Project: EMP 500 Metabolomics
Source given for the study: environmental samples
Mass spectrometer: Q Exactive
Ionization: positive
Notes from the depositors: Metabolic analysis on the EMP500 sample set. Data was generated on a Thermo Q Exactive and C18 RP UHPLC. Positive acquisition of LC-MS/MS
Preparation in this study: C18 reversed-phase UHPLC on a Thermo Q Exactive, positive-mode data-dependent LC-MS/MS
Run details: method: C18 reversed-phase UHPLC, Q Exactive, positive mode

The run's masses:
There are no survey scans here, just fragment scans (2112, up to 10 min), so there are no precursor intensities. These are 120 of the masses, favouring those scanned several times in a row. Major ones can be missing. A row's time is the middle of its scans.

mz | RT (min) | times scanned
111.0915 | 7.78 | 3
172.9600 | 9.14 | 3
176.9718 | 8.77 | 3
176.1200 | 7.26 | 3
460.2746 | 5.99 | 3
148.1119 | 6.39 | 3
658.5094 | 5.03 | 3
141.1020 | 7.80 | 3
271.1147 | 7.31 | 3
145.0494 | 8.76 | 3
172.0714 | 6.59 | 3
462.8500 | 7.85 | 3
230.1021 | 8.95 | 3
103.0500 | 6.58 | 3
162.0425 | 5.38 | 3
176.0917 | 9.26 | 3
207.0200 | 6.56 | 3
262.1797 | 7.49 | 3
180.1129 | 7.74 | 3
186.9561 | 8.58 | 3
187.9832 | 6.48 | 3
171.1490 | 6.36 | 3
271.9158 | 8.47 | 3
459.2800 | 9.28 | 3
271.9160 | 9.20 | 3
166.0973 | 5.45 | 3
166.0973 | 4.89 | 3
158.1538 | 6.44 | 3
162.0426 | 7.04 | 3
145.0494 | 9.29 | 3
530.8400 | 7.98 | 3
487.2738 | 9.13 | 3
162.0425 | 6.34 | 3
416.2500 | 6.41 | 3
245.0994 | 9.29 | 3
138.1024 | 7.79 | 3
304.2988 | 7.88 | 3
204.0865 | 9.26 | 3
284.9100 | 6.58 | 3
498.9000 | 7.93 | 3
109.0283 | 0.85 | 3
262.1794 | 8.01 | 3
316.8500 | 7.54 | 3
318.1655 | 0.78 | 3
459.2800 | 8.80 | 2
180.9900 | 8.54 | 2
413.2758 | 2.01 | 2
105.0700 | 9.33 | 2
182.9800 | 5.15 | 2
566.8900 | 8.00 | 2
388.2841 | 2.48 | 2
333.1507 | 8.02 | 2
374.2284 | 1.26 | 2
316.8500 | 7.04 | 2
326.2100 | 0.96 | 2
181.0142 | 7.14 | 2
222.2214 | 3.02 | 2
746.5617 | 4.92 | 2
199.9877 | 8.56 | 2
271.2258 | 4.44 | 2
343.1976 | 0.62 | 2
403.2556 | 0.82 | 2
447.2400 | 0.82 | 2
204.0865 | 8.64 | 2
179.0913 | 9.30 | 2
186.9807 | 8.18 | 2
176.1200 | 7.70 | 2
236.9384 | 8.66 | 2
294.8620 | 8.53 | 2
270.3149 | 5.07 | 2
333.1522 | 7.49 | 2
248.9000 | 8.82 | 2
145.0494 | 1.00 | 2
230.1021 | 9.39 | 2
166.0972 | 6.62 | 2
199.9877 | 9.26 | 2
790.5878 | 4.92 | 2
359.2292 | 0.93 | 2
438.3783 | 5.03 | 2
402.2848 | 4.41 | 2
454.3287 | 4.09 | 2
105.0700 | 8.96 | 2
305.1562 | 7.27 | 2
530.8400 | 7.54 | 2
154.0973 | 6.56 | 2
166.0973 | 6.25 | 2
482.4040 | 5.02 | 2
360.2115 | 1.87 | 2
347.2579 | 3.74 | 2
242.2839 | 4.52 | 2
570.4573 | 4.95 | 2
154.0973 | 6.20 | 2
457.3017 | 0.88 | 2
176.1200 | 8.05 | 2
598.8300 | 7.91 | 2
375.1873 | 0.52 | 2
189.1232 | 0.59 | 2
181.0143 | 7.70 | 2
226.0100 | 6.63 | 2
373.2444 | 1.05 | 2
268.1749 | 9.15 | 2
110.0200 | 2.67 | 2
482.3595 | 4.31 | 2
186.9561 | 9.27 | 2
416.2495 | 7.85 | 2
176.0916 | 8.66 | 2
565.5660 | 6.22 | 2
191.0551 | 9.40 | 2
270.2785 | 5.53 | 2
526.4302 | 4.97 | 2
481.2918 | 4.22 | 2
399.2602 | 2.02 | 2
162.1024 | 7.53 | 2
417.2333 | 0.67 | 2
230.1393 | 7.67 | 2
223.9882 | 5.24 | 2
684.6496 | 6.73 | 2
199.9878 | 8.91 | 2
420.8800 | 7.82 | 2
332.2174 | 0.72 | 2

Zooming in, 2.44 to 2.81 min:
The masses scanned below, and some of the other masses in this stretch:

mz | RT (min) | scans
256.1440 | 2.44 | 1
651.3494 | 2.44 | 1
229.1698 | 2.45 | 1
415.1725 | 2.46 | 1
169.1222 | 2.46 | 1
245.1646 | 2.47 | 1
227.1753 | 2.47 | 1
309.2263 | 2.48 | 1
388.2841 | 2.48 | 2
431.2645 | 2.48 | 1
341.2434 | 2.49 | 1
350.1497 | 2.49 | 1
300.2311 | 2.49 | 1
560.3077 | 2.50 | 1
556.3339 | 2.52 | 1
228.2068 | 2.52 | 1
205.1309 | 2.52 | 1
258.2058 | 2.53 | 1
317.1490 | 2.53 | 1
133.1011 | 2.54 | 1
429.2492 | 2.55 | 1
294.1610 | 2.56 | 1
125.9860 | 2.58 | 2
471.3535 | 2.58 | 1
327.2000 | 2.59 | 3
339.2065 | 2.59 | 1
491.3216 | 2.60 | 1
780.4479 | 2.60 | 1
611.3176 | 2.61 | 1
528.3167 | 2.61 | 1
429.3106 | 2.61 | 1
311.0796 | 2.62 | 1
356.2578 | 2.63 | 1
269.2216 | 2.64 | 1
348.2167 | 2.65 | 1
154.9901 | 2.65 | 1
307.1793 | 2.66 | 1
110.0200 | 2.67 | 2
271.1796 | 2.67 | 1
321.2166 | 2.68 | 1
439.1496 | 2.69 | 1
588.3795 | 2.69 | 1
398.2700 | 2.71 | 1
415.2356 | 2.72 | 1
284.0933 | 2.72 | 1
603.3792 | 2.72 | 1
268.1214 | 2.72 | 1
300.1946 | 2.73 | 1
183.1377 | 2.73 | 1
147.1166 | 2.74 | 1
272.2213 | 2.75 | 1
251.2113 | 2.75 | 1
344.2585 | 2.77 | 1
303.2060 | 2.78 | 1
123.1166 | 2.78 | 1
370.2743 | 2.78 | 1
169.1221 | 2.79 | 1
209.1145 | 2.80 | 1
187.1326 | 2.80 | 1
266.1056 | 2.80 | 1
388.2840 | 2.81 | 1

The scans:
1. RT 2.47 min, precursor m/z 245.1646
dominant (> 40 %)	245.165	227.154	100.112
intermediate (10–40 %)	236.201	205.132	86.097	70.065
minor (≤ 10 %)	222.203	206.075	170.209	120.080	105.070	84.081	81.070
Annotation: Best ion formula, uncertain: C15H21N2O+. Confidence 0.90.
Peaks: 245.165: C15H21N2O+ precursor; 227.154: C15H19N2+; 120.080: C8H10N+; 105.070: C8H9+; 100.112: C6H14N+; 86.097: C5H12N+; 84.081: C5H10N+; 81.070: C6H9+; 70.065: C4H8N+

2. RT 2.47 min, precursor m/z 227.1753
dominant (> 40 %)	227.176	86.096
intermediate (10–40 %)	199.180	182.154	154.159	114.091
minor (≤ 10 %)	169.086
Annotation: Composition C12H23N2O2+; not identified further. Confidence 1.00.
Peaks: 227.176: C12H23N2O2+ precursor; 199.180: C11H23N2O+; 182.154: C11H20NO+; 154.159: C10H20N+; 114.091: C6H12NO+; 86.096: C5H12N+

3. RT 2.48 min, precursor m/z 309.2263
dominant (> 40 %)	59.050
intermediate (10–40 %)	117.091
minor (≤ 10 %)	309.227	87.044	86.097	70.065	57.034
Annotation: C15H33O6+; most likely C15H32O6 as [M+H]+. No structure assigned. Confidence 0.95.
Peaks: 309.227: C15H33O6+ precursor; 117.091: C6H13O2+; 87.044: C4H7O2+; 59.050: C3H7O+; 57.034: C3H5O+
Chance of each structure for C15H32O6 [M+H]+: PPG (5), CC(O)COC(C)COC(C)COC(C)COC(C)CO: 0.28; CC(O)COCC(C)OC(C)COCC(C)OC(C)CO: 0.08; CC(O)COC(C)COCC(C)OCC(C)OCC(C)O: 0.04; OCCCOCCCOCCCOCCCOCCCO: 0.03; not listed: 0.57

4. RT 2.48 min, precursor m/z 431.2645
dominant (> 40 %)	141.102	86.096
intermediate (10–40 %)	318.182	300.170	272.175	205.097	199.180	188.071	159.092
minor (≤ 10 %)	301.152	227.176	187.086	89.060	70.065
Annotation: C23H35N4O4+; most likely C23H34N4O4 as [M+H]+. No structure assigned. Confidence 0.99.
Peaks: 318.182: C17H24N3O3+; 300.170: C17H22N3O2+; 272.175: C16H22N3O+; 227.176: C12H23N2O2+; 205.097: C11H13N2O2+; 199.180: C11H23N2O+; 188.071: C11H10NO2+; 187.086: C11H11N2O+; 159.092: C10H11N2+; 141.102: C7H13N2O+; 86.096: C5H12N+; 70.065: C4H8N+
Chance of each structure for C23H34N4O4 [M+H]+: CC(C)CC(N)C(=O)NC(CC(C)C)C(=O)NC(Cc1c[nH]c2ccccc12)C(=O)O: 0.07; CCC(C)C(NC(=O)C(N)CC(C)C)C(=O)NC(Cc1c[nH]c2ccccc12)C(=O)O: 0.04; not listed: 0.89

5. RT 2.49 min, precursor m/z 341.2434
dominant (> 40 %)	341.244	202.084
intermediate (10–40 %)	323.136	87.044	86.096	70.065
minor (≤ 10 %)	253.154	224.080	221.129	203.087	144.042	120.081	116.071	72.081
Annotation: Best ion formula, uncertain: C18H33N2O4+. This ion alone may not settle the call. Confidence 0.55.
Peaks: 341.244: C18H33N2O4+ precursor; 253.154: C13H21N2O3+; 120.081: C8H10N+; 116.071: C5H10NO2+; 87.044: C4H7O2+; 86.096: C5H12N+; 72.081: C4H10N+; 70.065: C4H8N+

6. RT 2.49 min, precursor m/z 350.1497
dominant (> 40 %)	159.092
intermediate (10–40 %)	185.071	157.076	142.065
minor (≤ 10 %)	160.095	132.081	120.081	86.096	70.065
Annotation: Formula C20H19N3O3 ([M+H]+), rings plus double bonds: 13. No structure assigned.
Peaks: 185.071: C11H9N2O+; 159.092: C10H11N2+; 157.076: C10H9N2+; 142.065: C10H8N+; 132.081: C9H10N+; 120.081: C8H10N+; 86.096: C5H12N+; 70.065: C4H8N+

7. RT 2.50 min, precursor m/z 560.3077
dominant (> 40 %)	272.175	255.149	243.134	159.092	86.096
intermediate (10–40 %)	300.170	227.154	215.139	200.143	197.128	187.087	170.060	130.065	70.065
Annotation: Best ion formula, uncertain: C28H42N5O7+. Confidence 0.88.
Peaks: 300.170: C17H22N3O2+; 272.175: C16H22N3O+; 255.149: C16H19N2O+; 243.134: C11H19N2O4+; 227.154: C15H19N2+; 215.139: C10H19N2O3+; 200.143: C14H18N+; 197.128: C10H17N2O2+; 187.087: C11H11N2O+; 170.060: C11H8NO+; 159.092: C10H11N2+; 130.065: C9H8N+; 86.096: C5H12N+; 70.065: C4H8N+

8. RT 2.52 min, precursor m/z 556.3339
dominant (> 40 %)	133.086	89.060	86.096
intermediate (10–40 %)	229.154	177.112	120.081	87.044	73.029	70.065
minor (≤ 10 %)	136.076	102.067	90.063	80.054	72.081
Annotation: Best ion formula, uncertain: C26H46N5O8+. A better scan would help confirm this. Confidence 0.72.
Peaks: 229.154: C11H21N2O3+; 177.112: C8H17O4+; 136.076: C8H10NO+; 133.086: C6H13O3+; 120.081: C8H10N+; 89.060: C4H9O2+; 87.044: C4H7O2+; 86.096: C5H12N+; 73.029: C3H5O2+; 72.081: C4H10N+; 70.065: C4H8N+

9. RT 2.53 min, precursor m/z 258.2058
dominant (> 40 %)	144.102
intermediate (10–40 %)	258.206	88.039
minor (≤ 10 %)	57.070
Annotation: C14H28NO3+; most likely C14H27NO3 as [M+H]+. No structure assigned. Confidence 0.75.
Peaks: 258.206: C14H28NO3+ precursor; 144.102: C7H14NO2+; 88.039: C3H6NO2+; 57.070: C4H9+

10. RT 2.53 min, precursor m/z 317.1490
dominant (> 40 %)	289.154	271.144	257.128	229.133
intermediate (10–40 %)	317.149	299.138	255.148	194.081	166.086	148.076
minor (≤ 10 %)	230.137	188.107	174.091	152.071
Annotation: C17H21N2O4+; most likely C17H20N2O4 as [M+H]+. No structure assigned. Confidence 0.84.
Peaks: 317.149: C17H21N2O4+ precursor; 299.138: C17H19N2O3+; 289.154: C16H21N2O3+; 271.144: C16H19N2O2+; 257.128: C15H17N2O2+; 255.148: C16H19N2O+; 229.133: C14H17N2O+; 194.081: C10H12NO3+; 188.107: C12H14NO+; 174.091: C11H12NO+; 166.086: C9H12NO2+; 152.071: C8H10NO2+; 148.076: C9H10NO+
Chance of each structure for C17H20N2O4 [M+H]+: CCC1=C(C)C(=O)NC1=Cc1[nH]c(C=O)c(CCC(=O)O)c1C (in silico): 0.11; CCC1=C(C)C(=Cc2[nH]c(C=O)c(CCC(=O)O)c2C)NC1=O (in silico): 0.05; not listed: 0.84

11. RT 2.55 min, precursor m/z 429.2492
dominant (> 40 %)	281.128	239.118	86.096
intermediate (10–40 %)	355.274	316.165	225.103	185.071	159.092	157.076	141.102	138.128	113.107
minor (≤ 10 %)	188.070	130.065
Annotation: Best ion formula, uncertain: C23H33N4O4+. Confidence 0.51.
Peaks: 316.165: C17H22N3O3+; 281.128: C17H17N2O2+; 239.118: C15H15N2O+; 225.103: C14H13N2O+; 188.070: C11H10NO2+; 185.071: C11H9N2O+; 159.092: C10H11N2+; 157.076: C10H9N2+; 141.102: C7H13N2O+; 138.128: C9H16N+; 130.065: C9H8N+; 113.107: C6H13N2+; 86.096: C5H12N+

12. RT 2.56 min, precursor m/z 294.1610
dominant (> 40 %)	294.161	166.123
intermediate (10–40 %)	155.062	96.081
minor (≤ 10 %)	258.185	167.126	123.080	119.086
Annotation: By mass alone: 166.123 C10H16NO+, 123.080 C8H11O+, 96.081 C6H10N+. Candidate ion formulas, none certain: C17H25ClNO+ 0.27; C18H20N3O+ 0.20.

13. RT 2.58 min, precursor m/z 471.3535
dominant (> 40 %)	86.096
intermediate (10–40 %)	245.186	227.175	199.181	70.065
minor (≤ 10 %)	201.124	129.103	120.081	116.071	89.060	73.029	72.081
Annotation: Composition C24H47N4O5+; not identified further. Confidence 1.00.
Peaks: 245.186: C12H25N2O3+; 227.175: C12H23N2O2+; 201.124: C9H17N2O3+; 199.181: C11H23N2O+; 120.081: C8H10N+; 86.096: C5H12N+; 73.029: C3H5O2+; 72.081: C4H10N+; 70.065: C4H8N+

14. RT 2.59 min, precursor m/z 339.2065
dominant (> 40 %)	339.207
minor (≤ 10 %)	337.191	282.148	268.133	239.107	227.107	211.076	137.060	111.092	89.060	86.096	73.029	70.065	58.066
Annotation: C21H27N2O2+; most likely C21H26N2O2 as [M+H]+. No structure assigned. Confidence 0.75.
Peaks: 339.207: C21H27N2O2+ precursor; 282.148: C18H20NO2+; 268.133: C17H18NO2+; 239.107: C16H15O2+; 227.107: C15H15O2+; 211.076: C14H11O2+; 137.060: C8H9O2+; 111.092: C6H11N2+; 86.096: C5H12N+; 73.029: C3H5O2+; 70.065: C4H8N+; 58.066: C3H8N+

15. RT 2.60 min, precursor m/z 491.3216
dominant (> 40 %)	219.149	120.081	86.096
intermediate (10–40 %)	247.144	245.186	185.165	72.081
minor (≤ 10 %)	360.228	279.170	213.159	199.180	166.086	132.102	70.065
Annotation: C26H43N4O5+; most likely C26H42N4O5 as [M+H]+. No structure assigned. Confidence 0.95.
Peaks: 360.228: C20H30N3O3+; 279.170: C15H23N2O3+; 247.144: C14H19N2O2+; 245.186: C12H25N2O3+; 219.149: C13H19N2O+; 213.159: C11H21N2O2+; 199.180: C11H23N2O+; 185.165: C10H21N2O+; 166.086: C9H12NO2+; 132.102: C6H14NO2+; 120.081: C8H10N+; 86.096: C5H12N+; 72.081: C4H10N+; 70.065: C4H8N+

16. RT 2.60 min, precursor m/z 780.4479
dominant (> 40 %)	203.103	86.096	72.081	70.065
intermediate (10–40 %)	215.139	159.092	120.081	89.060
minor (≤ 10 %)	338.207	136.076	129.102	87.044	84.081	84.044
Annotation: By mass alone: 159.092 C10H11N2+, 136.076 C8H10NO+, 129.102 C6H13N2O+, 120.081 C8H10N+, 89.060 C4H9O2+, 87.044 C4H7O2+, 86.096 C5H12N+, 84.081 C5H10N+, 84.044 C4H6NO+, 72.081 C4H10N+, 70.065 C4H8N+. Often a marker: 159.092 (tryptophan immonium), 120.081 (phenylalanine immonium), 86.096 (leucine or isoleucine immonium); isomers are possible.

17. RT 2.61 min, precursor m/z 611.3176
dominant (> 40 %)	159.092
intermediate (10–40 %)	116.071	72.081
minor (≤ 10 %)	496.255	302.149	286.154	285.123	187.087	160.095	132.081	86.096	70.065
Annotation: C31H43N6O7+; most likely C31H42N6O7 as [M+H]+. No structure assigned. Confidence 0.77.
Peaks: 496.255: C26H34N5O5+; 302.149: C16H20N3O3+; 286.154: C16H20N3O2+; 285.123: C16H17N2O3+; 187.087: C11H11N2O+; 159.092: C10H11N2+; 132.081: C9H10N+; 116.071: C5H10NO2+; 72.081: C4H10N+; 70.065: C4H8N+

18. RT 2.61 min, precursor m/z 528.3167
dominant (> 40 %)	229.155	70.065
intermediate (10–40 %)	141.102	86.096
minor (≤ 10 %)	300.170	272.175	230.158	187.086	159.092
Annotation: C28H42N5O5+; most likely C28H41N5O5 as [M+H]+. No structure assigned. Confidence 0.98.
Peaks: 300.170: C17H22N3O2+; 272.175: C16H22N3O+; 229.155: C11H21N2O3+; 187.086: C11H11N2O+; 159.092: C10H11N2+; 141.102: C7H13N2O+; 86.096: C5H12N+; 70.065: C4H8N+

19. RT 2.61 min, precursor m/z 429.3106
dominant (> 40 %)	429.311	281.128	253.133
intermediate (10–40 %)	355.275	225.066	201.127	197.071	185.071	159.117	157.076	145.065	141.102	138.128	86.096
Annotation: Best ion formula, uncertain: C26H41N2O3+. A better scan would help confirm this. Confidence 0.90.
Peaks: 429.311: C26H41N2O3+ precursor; 355.275: C23H35N2O+; 201.127: C14H17O+; 197.071: C12H9N2O+; 185.071: C11H9N2O+; 159.117: C12H15+; 157.076: C10H9N2+; 145.065: C10H9O+; 141.102: C7H13N2O+; 138.128: C9H16N+; 86.096: C5H12N+

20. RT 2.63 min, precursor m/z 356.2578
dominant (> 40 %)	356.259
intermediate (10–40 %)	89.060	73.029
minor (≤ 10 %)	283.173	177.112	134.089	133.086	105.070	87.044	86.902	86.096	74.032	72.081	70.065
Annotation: By mass alone: 133.086 C6H13O3+, 105.070 C8H9+, 89.060 C4H9O2+, 87.044 C4H7O2+, 86.096 C5H12N+, 73.029 C3H5O2+, 70.065 C4H8N+. Often a marker: 133.086 (polyethylene glycol unit), 89.060 (polyethylene glycol unit); isomers are possible.

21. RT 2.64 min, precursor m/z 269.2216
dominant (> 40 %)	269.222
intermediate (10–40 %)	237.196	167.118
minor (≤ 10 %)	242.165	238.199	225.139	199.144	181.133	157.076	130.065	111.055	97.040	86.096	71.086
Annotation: Precursor loses CH4O to 237.196. By mass alone: 167.118 C9H15N2O+, 111.055 C5H7N2O+, 97.040 C4H5N2O+, 86.096 C5H12N+, 71.086 C5H11+. Often a marker: 86.096 (leucine or isoleucine immonium); isomers are possible.

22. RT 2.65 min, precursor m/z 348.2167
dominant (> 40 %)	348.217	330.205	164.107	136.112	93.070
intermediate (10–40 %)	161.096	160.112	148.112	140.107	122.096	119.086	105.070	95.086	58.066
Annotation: Composition C20H30NO4+; not identified further. Confidence 1.00.
Peaks: 348.217: C20H30NO4+ precursor; 330.205: C20H28NO3+; 164.107: C10H14NO+; 161.096: C11H13O+; 160.112: C11H14N+; 148.112: C10H14N+; 140.107: C8H14NO+; 136.112: C9H14N+; 122.096: C8H12N+; 119.086: C9H11+; 105.070: C8H9+; 95.086: C7H11+; 93.070: C7H9+; 58.066: C3H8N+

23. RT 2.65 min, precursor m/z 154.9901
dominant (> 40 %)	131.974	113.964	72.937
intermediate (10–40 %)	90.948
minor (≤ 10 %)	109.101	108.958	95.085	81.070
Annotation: Likely inorganic or metal-containing ion. Confidence 0.80.

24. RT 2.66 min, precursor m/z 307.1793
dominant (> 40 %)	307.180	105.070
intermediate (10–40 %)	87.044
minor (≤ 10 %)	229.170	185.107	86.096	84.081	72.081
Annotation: Best ion formula, uncertain: C20H23N2O+. Confidence 0.55.
Peaks: 307.180: C20H23N2O+ precursor; 185.107: C12H13N2+; 105.070: C8H9+; 86.096: C5H12N+

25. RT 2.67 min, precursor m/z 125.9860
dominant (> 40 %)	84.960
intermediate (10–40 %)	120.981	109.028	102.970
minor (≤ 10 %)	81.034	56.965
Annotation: Probably not a sample metabolite as such: calcium adduct ion, CaC3H4NO2+. Confidence 0.65.

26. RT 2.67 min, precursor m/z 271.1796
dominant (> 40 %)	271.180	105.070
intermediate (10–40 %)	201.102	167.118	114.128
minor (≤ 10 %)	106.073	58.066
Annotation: Candidate ion formulas, none certain: C17H23N2O+ 0.89. If right, neutral C17H22N2O, [M+H]+. Assuming C17H23N2O+: peaks explained: 201.102 C12H13N2O+, 167.118 C9H15N2O+, 114.128 C7H16N+, 105.070 C8H9+, 58.066 C3H8N+.

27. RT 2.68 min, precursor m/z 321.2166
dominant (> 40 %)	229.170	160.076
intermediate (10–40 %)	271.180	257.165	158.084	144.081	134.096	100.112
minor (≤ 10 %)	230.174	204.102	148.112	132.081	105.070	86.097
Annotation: C18H29N2O3+; most likely C18H28N2O3 as [M+H]+. No structure assigned. Confidence 0.74.
Peaks: 271.180: C17H23N2O+; 257.165: C16H21N2O+; 229.170: C15H21N2+; 204.102: C12H14NO2+; 160.076: C10H10NO+; 158.084: C10H10N2+•; 148.112: C10H14N+; 144.081: C10H10N+; 134.096: C9H12N+; 132.081: C9H10N+; 105.070: C8H9+; 100.112: C6H14N+; 86.097: C5H12N+

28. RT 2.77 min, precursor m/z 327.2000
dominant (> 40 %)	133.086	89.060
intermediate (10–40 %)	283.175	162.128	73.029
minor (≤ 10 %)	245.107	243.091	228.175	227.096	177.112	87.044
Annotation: Likely heptaethylene glycol, OCCOCCOCCOCCOCCOCCOCCO (C14H30O8, [M+H]+). Confidence 0.72.
Peaks: 283.175: C12H27O7+; 177.112: C8H17O4+ from *CCOCCOCCOCCO; 133.086: C6H13O3+ from *CCOCCOCCO; 89.060: C4H9O2+ from *CCOCCO; 87.044: C4H7O2+; 73.029: C3H5O2+
Chance of each structure for C14H30O8 [M+H]+: heptaethylene glycol, OCCOCCOCCOCCOCCOCCOCCO: 0.72; not listed: 0.28

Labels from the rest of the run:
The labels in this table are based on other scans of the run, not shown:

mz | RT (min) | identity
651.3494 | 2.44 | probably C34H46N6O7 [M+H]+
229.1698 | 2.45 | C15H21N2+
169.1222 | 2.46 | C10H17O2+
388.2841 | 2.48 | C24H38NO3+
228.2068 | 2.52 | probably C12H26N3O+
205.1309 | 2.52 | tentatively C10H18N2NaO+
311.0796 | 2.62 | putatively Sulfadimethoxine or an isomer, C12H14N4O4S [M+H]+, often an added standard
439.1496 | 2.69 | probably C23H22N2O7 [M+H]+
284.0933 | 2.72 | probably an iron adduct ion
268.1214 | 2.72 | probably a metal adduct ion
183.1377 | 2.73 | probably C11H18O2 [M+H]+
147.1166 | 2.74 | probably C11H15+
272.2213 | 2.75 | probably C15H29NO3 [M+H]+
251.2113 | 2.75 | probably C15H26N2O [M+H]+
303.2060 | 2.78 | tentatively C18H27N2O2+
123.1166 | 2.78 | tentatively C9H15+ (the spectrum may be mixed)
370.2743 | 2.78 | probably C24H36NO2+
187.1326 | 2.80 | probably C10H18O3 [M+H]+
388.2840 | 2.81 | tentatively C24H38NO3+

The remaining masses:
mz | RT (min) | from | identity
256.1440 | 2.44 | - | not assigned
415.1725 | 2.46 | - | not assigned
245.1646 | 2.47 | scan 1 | tentatively C15H21N2O+
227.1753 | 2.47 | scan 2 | C12H23N2O2+
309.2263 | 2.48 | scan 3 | probably C15H32O6 [M+H]+
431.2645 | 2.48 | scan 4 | probably C23H34N4O4 [M+H]+
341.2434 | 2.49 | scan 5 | tentatively C18H33N2O4+
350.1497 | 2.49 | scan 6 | probably C20H19N3O3 [M+H]+
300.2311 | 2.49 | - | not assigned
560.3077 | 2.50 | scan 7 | tentatively C28H42N5O7+
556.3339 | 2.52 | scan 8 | tentatively C26H46N5O8+
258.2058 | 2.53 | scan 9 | probably C14H27NO3 [M+H]+
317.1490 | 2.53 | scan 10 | probably C17H20N2O4 [M+H]+
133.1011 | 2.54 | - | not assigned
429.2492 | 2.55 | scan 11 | tentatively C23H33N4O4+
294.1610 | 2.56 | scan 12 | not assigned
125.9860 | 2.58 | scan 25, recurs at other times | probably a calcium adduct ion (perhaps background, or a peak's tail)
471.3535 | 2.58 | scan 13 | C24H47N4O5+
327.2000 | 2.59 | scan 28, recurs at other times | likely heptaethylene glycol, C14H30O8 [M+H]+, usually a lab contaminant (perhaps background, or a peak's tail)
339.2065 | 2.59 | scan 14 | probably C21H26N2O2 [M+H]+
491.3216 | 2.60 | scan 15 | probably C26H42N4O5 [M+H]+
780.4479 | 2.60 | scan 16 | not assigned
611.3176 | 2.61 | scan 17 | probably C31H42N6O7 [M+H]+
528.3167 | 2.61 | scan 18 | probably C28H41N5O5 [M+H]+
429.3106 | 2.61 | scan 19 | tentatively C26H41N2O3+
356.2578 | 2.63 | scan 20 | not assigned
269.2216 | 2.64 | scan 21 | not assigned
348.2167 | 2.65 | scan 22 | C20H30NO4+
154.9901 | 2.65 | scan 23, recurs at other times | probably an inorganic or metal-containing ion (perhaps background, or a peak's tail)
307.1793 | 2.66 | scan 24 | tentatively C20H23N2O+
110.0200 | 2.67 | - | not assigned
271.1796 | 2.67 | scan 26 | not assigned
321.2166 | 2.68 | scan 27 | probably C18H28N2O3 [M+H]+
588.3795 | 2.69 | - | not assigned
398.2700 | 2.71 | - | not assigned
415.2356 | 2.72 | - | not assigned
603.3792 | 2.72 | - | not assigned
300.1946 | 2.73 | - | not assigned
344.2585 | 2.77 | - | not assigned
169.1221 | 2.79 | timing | probably [M+H-H2O]+ of the molecule that gives 187.1326 (C10H18O3)
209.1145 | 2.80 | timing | probably [M+Na]+ of the molecule that gives 187.1326 (C10H18O3)
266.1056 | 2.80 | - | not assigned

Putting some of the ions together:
- At 2.80 min, 3 masses probably come from one molecule, C10H18O3: 187.1326 [M+H]+, 209.1145 [M+Na]+ and 169.1221 [M+H-H2O]+.